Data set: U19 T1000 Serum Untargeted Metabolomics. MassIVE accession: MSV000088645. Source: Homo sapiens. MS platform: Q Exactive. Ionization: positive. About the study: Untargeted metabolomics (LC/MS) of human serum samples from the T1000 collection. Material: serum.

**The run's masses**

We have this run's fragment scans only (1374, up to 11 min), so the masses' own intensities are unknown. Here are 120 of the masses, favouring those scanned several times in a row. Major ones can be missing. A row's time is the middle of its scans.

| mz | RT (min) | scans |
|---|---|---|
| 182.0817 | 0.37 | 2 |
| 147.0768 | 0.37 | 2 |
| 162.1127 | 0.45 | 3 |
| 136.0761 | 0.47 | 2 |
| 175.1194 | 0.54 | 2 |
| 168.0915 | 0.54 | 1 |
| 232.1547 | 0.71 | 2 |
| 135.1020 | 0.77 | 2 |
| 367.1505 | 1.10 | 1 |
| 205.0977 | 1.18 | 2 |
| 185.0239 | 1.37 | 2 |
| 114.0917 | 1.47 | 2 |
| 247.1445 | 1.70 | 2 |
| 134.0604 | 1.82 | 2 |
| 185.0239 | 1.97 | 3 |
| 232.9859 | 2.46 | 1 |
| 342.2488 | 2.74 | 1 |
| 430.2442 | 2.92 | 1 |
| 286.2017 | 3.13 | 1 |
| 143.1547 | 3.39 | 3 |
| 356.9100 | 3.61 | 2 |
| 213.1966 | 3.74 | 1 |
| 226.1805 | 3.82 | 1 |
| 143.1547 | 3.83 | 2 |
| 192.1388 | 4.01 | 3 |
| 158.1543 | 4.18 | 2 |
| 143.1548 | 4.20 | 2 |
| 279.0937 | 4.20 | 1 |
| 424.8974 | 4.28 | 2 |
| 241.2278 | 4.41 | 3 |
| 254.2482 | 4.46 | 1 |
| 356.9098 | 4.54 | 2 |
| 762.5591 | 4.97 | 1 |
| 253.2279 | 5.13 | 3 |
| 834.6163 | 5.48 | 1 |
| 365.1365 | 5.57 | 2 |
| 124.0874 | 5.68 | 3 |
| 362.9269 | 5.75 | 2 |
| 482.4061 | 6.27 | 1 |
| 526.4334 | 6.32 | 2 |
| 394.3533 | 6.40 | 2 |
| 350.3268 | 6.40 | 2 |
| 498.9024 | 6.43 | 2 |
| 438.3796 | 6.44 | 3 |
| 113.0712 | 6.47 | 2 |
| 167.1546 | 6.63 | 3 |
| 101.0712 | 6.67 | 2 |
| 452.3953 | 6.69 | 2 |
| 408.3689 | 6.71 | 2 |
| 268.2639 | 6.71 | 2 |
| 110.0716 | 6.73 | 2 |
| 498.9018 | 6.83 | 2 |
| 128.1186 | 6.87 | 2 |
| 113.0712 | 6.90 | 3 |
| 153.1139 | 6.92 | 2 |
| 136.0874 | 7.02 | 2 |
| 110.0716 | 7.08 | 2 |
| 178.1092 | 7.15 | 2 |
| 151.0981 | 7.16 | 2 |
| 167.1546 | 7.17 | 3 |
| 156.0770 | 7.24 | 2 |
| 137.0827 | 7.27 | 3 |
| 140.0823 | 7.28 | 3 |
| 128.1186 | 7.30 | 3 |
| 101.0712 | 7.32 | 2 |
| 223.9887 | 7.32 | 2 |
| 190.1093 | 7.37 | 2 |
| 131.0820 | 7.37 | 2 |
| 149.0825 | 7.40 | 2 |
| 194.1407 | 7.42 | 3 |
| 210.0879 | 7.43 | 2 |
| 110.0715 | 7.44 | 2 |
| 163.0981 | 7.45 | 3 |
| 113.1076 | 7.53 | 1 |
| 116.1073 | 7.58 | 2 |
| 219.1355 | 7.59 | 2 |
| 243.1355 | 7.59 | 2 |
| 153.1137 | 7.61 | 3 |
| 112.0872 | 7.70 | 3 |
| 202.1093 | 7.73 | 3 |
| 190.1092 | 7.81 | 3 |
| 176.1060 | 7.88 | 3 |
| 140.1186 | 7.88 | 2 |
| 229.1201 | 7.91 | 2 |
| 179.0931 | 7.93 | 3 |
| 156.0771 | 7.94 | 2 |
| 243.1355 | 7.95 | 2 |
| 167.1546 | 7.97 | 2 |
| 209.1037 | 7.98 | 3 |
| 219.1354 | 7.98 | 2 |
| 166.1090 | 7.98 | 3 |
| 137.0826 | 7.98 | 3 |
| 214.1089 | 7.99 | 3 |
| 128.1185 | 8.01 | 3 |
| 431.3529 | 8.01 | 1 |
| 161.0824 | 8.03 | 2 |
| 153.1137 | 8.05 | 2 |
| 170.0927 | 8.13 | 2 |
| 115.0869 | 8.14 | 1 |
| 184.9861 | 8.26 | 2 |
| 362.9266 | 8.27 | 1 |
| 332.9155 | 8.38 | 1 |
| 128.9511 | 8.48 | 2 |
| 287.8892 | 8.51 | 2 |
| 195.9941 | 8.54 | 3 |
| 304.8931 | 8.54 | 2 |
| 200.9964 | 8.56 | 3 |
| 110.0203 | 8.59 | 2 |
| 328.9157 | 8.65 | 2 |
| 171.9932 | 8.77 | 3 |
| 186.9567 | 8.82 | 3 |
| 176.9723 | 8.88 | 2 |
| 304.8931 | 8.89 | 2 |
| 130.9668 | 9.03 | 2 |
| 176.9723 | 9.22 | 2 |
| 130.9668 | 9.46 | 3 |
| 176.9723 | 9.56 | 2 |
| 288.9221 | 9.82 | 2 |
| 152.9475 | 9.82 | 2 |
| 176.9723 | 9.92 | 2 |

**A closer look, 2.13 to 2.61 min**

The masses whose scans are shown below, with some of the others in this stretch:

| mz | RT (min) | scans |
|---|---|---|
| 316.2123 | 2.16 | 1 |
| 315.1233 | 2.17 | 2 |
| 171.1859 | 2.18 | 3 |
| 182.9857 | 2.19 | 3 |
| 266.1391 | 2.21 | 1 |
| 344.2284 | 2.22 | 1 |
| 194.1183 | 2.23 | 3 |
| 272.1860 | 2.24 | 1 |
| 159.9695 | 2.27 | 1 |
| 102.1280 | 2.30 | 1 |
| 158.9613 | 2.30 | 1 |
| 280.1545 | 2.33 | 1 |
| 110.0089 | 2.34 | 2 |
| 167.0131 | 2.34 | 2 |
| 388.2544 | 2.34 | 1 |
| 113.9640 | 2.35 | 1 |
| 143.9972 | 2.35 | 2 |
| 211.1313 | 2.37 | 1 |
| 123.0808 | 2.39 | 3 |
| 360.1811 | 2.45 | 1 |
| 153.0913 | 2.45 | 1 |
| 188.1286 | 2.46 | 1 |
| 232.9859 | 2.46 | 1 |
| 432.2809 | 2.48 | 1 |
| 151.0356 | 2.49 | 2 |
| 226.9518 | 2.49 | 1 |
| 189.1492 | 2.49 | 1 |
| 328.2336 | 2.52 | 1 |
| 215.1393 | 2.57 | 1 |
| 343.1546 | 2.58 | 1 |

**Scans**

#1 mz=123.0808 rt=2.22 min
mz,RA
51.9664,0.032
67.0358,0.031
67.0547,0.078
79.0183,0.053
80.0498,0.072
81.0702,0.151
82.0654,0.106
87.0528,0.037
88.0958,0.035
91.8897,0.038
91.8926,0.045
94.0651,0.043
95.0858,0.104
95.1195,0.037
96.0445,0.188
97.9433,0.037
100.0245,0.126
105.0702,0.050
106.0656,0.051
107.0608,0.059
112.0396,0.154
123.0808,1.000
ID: The ion is C8H11O+. Possibly formed in the source.

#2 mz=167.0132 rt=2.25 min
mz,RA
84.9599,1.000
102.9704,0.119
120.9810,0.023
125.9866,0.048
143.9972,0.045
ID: Likely inorganic or metal-containing ion.

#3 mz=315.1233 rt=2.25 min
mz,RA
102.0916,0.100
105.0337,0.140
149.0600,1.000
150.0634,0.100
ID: Tentatively Diethylene glycol dibenzoate, O=C(OCCOCCOC(=O)c1ccccc1)c1ccccc1 (C18H18O5, [M+H]+).
Structure candidates for C18H18O5 [M+H]+, most likely first:
Diethylene glycol dibenzoate, O=C(OCCOCCOC(=O)c1ccccc1)c1ccccc1, p=68%
something else, p=32%
Annotated peaks:
105.0337: C7H5O+
149.0600: C9H9O2+

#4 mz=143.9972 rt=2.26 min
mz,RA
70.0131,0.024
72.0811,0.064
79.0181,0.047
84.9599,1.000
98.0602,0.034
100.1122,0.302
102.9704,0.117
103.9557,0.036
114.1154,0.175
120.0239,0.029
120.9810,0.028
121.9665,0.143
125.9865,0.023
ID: No annotation.

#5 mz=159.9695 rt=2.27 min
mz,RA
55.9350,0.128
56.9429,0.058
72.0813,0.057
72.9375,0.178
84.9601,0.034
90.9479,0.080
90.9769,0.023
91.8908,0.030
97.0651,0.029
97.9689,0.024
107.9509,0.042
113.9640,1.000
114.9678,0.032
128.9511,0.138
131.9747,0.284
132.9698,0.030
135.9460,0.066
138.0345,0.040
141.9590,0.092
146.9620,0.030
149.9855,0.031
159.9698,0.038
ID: Likely inorganic or metal-containing ion.

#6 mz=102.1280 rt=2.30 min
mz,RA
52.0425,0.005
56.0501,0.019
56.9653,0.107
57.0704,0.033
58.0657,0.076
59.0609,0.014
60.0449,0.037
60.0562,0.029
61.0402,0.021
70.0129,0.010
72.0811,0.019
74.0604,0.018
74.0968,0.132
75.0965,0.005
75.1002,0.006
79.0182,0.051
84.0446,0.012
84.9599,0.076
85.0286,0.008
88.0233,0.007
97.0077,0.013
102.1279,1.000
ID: Tentatively Triethylamine, CCN(CC)CC (C6H15N, [M+H]+).

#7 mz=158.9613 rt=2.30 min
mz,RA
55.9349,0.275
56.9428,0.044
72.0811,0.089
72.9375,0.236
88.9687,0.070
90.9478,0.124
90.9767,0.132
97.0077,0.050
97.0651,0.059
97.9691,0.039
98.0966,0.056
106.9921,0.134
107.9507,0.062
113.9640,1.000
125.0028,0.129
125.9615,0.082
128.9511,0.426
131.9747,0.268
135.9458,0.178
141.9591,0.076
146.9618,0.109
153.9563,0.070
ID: Likely salt cluster ion.

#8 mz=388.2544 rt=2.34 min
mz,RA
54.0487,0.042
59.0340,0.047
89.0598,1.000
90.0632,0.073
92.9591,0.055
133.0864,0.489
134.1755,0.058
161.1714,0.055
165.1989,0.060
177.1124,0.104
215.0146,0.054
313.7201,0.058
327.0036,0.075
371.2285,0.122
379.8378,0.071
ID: Tentatively Octaethylene glycol, OCCOCCOCCOCCOCCOCCOCCOCCO (C16H34O9, [M+NH4]+). A better scan would help confirm this.
Structure candidates for C16H34O9 [M+NH4]+, most likely first:
Octaethylene glycol, OCCOCCOCCOCCOCCOCCOCCOCCO, p=61%
something else, p=39%
Annotated peaks:
89.0598: C4H9O2+
133.0864: C6H13O3+
177.1124: C8H17O4+
371.2285: C16H35O9+

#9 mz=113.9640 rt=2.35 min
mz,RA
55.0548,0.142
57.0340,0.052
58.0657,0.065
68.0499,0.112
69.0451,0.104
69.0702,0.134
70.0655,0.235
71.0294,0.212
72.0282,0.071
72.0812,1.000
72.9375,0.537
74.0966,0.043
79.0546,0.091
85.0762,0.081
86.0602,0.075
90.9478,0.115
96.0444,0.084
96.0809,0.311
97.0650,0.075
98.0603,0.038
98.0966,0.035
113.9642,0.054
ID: No confident match or formula.

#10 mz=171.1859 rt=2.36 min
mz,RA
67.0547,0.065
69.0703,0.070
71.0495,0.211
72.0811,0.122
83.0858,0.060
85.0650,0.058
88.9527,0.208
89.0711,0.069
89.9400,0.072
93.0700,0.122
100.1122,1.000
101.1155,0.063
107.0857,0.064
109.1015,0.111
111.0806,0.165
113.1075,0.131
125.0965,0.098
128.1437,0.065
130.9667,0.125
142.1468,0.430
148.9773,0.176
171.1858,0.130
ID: Likely formula C10H22N2 ([M+H]+, ion C10H23N2+).
Annotated peaks:
67.0547: C5H7+
69.0703: C5H9+
72.0811: C4H10N+
83.0858: C6H11+
93.0700: C7H9+
100.1122: C6H14N+
113.1075: C6H13N2+
128.1437: C8H18N+
171.1858: C10H23N2+ (precursor)

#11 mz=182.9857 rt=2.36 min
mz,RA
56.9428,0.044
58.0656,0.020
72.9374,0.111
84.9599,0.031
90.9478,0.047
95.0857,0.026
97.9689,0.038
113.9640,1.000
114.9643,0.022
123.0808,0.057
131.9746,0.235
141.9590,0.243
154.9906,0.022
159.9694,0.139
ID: Likely inorganic or metal-containing ion.

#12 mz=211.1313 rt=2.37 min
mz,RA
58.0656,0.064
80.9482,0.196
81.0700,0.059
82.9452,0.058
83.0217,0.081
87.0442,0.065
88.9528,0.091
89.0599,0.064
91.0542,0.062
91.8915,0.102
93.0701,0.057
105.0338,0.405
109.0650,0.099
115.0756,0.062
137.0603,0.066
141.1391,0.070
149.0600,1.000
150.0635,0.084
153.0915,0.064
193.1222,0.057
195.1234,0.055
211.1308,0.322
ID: Likely formula C10H20O3 ([M+Na]+, ion C10H20NaO3+). Much of the strong signal is not assigned to this ion.

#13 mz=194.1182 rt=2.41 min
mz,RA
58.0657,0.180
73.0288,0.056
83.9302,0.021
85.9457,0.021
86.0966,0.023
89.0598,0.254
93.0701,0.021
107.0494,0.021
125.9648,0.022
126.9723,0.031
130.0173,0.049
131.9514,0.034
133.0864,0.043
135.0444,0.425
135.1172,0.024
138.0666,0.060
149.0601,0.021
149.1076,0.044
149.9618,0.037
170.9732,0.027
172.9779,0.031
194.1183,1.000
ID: Tentative composition C11H16NO2+.
Structure candidates for C11H16NO2 [M]+, most likely first:
(3-carboxyphenyl)methyl-trimethylazanium, C[N+](C)(C)Cc1cccc(C(=O)O)c1, p=39%
(4-carboxyphenyl)methyl-trimethylazanium, C[N+](C)(C)Cc1ccc(C(=O)O)cc1, p=5%
something else, p=56%
Annotated peaks:
58.0657: C3H8N+
73.0288: C3H5O2+
86.0966: C5H12N+
93.0701: C7H9+
107.0494: C7H7O+
135.0444: C8H7O2+
135.1172: C10H15+
149.0601: C9H9O2+
194.1183: C11H16NO2+ (precursor)

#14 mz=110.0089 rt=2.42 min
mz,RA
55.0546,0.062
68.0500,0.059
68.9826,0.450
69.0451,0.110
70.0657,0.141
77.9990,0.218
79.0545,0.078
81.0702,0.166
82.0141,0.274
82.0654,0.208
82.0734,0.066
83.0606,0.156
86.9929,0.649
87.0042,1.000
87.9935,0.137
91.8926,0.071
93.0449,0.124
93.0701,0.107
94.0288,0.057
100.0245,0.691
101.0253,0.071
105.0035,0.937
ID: Probably not a sample metabolite as such: magnesium adduct ion, MgC3H4NO2+.

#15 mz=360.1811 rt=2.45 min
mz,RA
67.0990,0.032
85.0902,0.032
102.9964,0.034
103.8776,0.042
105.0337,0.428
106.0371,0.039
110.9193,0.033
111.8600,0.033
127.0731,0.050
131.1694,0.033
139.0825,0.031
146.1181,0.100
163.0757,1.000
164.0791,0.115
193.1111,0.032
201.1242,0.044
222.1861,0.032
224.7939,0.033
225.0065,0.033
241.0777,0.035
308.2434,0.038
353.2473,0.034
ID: The ion is C20H26NO5+. A better scan would help confirm this.
Structure candidates for C20H22O5 [M+NH4]+, most likely first:
Di(propylene glycol) dibenzoate, CC(COCC(C)OC(=O)c1ccccc1)OC(=O)c1ccccc1, p=29%
3-(2-benzoyloxypropoxy)propyl benzoate, CC(COCCCOC(=O)c1ccccc1)OC(=O)c1ccccc1, p=5%
2-(2-benzoyloxypropoxy)propyl benzoate, CC(COC(=O)c1ccccc1)OCC(C)OC(=O)c1ccccc1, p=5%
something else, p=61%
Annotated peaks:
105.0337: C7H5O+
146.1181: C7H16NO2+
163.0757: C10H11O2+

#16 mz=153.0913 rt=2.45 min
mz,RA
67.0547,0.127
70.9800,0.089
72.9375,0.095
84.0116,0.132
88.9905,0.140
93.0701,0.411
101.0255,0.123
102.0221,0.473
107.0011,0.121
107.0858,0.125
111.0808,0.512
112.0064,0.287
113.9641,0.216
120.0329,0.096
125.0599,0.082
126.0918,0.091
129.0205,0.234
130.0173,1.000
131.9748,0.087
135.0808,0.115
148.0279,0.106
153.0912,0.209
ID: The ion is C9H13O2+. A better scan would help confirm this. Much of the strong signal is not assigned to this ion.

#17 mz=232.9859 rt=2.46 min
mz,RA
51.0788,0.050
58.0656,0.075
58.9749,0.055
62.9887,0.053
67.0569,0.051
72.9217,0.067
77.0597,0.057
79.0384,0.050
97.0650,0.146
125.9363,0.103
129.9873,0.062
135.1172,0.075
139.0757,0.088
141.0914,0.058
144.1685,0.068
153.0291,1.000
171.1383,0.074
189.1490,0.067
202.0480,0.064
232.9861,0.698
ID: Precursor loses SO3 to 153.0291.

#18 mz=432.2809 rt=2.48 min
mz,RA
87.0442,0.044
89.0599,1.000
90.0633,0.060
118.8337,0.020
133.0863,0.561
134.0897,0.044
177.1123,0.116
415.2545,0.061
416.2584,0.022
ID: [M+NH4]+ of C18H38O10, probably Nonaethylene glycol, OCCOCCOCCOCCOCCOCCOCCOCCOCCO. Class: Organooxygen compounds.
Structure candidates for C18H38O10 [M+NH4]+, most likely first:
Nonaethylene glycol, OCCOCCOCCOCCOCCOCCOCCOCCOCCO, p=87%
something else, p=13%
Annotated peaks:
87.0442: C4H7O2+
89.0599: C4H9O2+ (piece *CCOCCO)
133.0863: C6H13O3+ (piece *CCOCCOCCO)
177.1123: C8H17O4+ (piece *CCOCCOCCOCCO)
415.2545: C18H39O10+

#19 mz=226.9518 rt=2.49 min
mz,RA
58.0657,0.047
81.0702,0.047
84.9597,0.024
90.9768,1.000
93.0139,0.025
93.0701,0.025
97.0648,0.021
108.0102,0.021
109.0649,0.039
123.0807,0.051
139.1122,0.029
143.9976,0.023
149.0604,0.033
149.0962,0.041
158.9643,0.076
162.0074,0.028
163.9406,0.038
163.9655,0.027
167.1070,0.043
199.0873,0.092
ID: Likely salt cluster ion.

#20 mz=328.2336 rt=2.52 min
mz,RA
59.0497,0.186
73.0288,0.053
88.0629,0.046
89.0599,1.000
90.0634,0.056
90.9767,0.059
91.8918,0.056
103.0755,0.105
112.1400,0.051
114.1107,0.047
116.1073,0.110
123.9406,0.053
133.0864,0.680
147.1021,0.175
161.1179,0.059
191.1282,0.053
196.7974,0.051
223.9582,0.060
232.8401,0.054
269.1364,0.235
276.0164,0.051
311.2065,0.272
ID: Tentatively COCCOCCOCCOCCOCCOCCOC (C14H30O7, [M+NH4]+).
Structure candidates for C14H30O7 [M+NH4]+, most likely first:
COCCOCCOCCOCCOCCOCCOC, p=57%
something else, p=43%
Annotated peaks:
59.0497: C3H7O+
73.0288: C3H5O2+
89.0599: C4H9O2+
103.0755: C5H11O2+
133.0864: C6H13O3+
147.1021: C7H15O3+
161.1179: C8H17O3+
311.2065: C14H31O7+

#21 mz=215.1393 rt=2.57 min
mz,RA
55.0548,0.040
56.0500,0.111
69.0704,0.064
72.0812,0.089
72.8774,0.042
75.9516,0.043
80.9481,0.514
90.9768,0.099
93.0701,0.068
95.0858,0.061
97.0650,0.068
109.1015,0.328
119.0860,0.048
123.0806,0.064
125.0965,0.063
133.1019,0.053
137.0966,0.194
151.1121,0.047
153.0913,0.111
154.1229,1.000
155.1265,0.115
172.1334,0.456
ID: Tentatively Dethiobiotin, CC1NC(=O)NC1CCCCCC(=O)O (C10H18N2O3, [M+H]+).
Structure candidates for C10H18N2O3 [M+H]+, most likely first:
Dethiobiotin, CC1NC(=O)NC1CCCCCC(=O)O, p=60%
2-[1-[(carbamoylamino)methyl]cyclohexyl]acetic acid, NC(=O)NCC1(CC(=O)O)CCCCC1, p=10%
something else, p=30%
Annotated peaks:
55.0548: C4H7+
56.0500: C3H6N+
69.0704: C5H9+
72.0812: C4H10N+
93.0701: C7H9+
95.0858: C7H11+
97.0650: C6H9O+
109.1015: C8H13+
119.0860: C9H11+
123.0806: C8H11O+
125.0965: C8H13O+
137.0966: C9H13O+
153.0913: C9H13O2+
154.1229: C9H16NO+
172.1334: C9H18NO2+

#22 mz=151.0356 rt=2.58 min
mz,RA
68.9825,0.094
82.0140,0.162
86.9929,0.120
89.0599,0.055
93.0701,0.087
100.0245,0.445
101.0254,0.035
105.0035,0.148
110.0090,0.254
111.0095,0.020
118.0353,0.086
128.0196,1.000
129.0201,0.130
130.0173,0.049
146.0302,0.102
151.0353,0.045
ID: Probably not a sample metabolite as such: magnesium adduct ion, MgC5H7N2O2+.

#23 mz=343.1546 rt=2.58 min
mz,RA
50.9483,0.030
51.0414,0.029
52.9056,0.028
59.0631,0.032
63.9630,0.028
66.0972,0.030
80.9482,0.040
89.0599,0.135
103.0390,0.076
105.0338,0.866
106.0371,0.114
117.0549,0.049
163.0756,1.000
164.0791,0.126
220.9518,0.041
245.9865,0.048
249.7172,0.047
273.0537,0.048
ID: Tentatively Di(propylene glycol) dibenzoate, CC(COCC(C)OC(=O)c1ccccc1)OC(=O)c1ccccc1 (C20H22O5, [M+H]+).
Structure candidates for C20H22O5 [M+H]+, most likely first:
Di(propylene glycol) dibenzoate, CC(COCC(C)OC(=O)c1ccccc1)OC(=O)c1ccccc1, p=59%
2-(2-benzoyloxypropoxy)propyl benzoate, CC(COC(=O)c1ccccc1)OCC(C)OC(=O)c1ccccc1, p=11%
3-(3-benzoyloxypropoxy)propyl benzoate, O=C(OCCCOCCCOC(=O)c1ccccc1)c1ccccc1, p=10%
2-(1-benzoyloxypropan-2-yloxy)propyl benzoate, CC(COC(=O)c1ccccc1)OC(C)COC(=O)c1ccccc1, p=9%
something else, p=11%
Annotated peaks:
103.0390: C4H7O3+
105.0338: C7H5O+
117.0549: C5H9O3+
163.0756: C10H11O2+

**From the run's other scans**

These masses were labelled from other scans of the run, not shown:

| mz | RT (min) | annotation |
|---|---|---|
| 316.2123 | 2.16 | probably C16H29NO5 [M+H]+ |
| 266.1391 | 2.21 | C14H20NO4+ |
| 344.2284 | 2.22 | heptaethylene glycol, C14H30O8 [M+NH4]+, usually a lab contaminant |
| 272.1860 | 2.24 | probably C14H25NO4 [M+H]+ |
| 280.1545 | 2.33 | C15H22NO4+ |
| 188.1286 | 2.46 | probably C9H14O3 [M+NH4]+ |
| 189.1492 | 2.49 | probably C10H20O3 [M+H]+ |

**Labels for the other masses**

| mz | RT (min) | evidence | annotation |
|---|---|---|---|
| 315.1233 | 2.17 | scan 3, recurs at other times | tentatively Diethylene glycol dibenzoate, C18H18O5 [M+H]+, usually a lab contaminant (perhaps background, or a peak's tail) |
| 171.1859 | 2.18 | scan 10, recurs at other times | probably C10H22N2 [M+H]+ (perhaps background, or a peak's tail) |
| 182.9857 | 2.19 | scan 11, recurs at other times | probably an inorganic or metal-containing ion (perhaps background, or a peak's tail) |
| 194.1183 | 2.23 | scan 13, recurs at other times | tentatively C11H16NO2+ (perhaps background, or a peak's tail) |
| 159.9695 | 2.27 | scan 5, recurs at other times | probably an inorganic or metal-containing ion (perhaps background, or a peak's tail) |
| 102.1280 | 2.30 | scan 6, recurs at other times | tentatively Triethylamine, C6H15N [M+H]+, usually a lab contaminant (perhaps background, or a peak's tail) |
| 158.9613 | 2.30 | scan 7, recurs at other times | probably a salt cluster ion (perhaps background, or a peak's tail) |
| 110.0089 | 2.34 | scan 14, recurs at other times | probably a magnesium adduct ion (perhaps background, or a peak's tail) |
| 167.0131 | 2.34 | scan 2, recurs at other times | probably an inorganic or metal-containing ion (perhaps background, or a peak's tail) |
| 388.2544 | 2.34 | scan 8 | tentatively Octaethylene glycol, C16H34O9 [M+NH4]+, usually a lab contaminant |
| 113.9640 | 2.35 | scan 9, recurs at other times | no label (perhaps background, or a peak's tail) |
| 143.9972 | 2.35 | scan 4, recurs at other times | no label (perhaps background, or a peak's tail) |
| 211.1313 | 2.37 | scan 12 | probably C10H20O3 [M+Na]+ (the spectrum may be mixed) |
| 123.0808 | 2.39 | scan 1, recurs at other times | probably C8H11O+ (perhaps background, or a peak's tail) |
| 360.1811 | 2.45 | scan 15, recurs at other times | probably C20H26NO5+ (perhaps background, or a peak's tail) |
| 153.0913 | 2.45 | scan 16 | probably C9H13O2+ (the spectrum may be mixed) |
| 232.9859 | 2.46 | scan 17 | no label |
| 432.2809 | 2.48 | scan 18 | likely Nonaethylene glycol, C18H38O10 [M+NH4]+, usually a lab contaminant |
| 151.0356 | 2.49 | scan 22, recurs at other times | probably a magnesium adduct ion (perhaps background, or a peak's tail) |
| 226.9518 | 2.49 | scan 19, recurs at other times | probably a salt cluster ion (perhaps background, or a peak's tail) |
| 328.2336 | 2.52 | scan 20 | tentatively COCCOCCOCCOCCOCCOCCOC, C14H30O7 [M+NH4]+, usually a lab contaminant |
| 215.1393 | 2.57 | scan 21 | tentatively Dethiobiotin, C10H18N2O3 [M+H]+ |
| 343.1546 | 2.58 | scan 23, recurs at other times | tentatively Di(propylene glycol) dibenzoate, C20H22O5 [M+H]+, usually a lab contaminant (perhaps background, or a peak's tail) |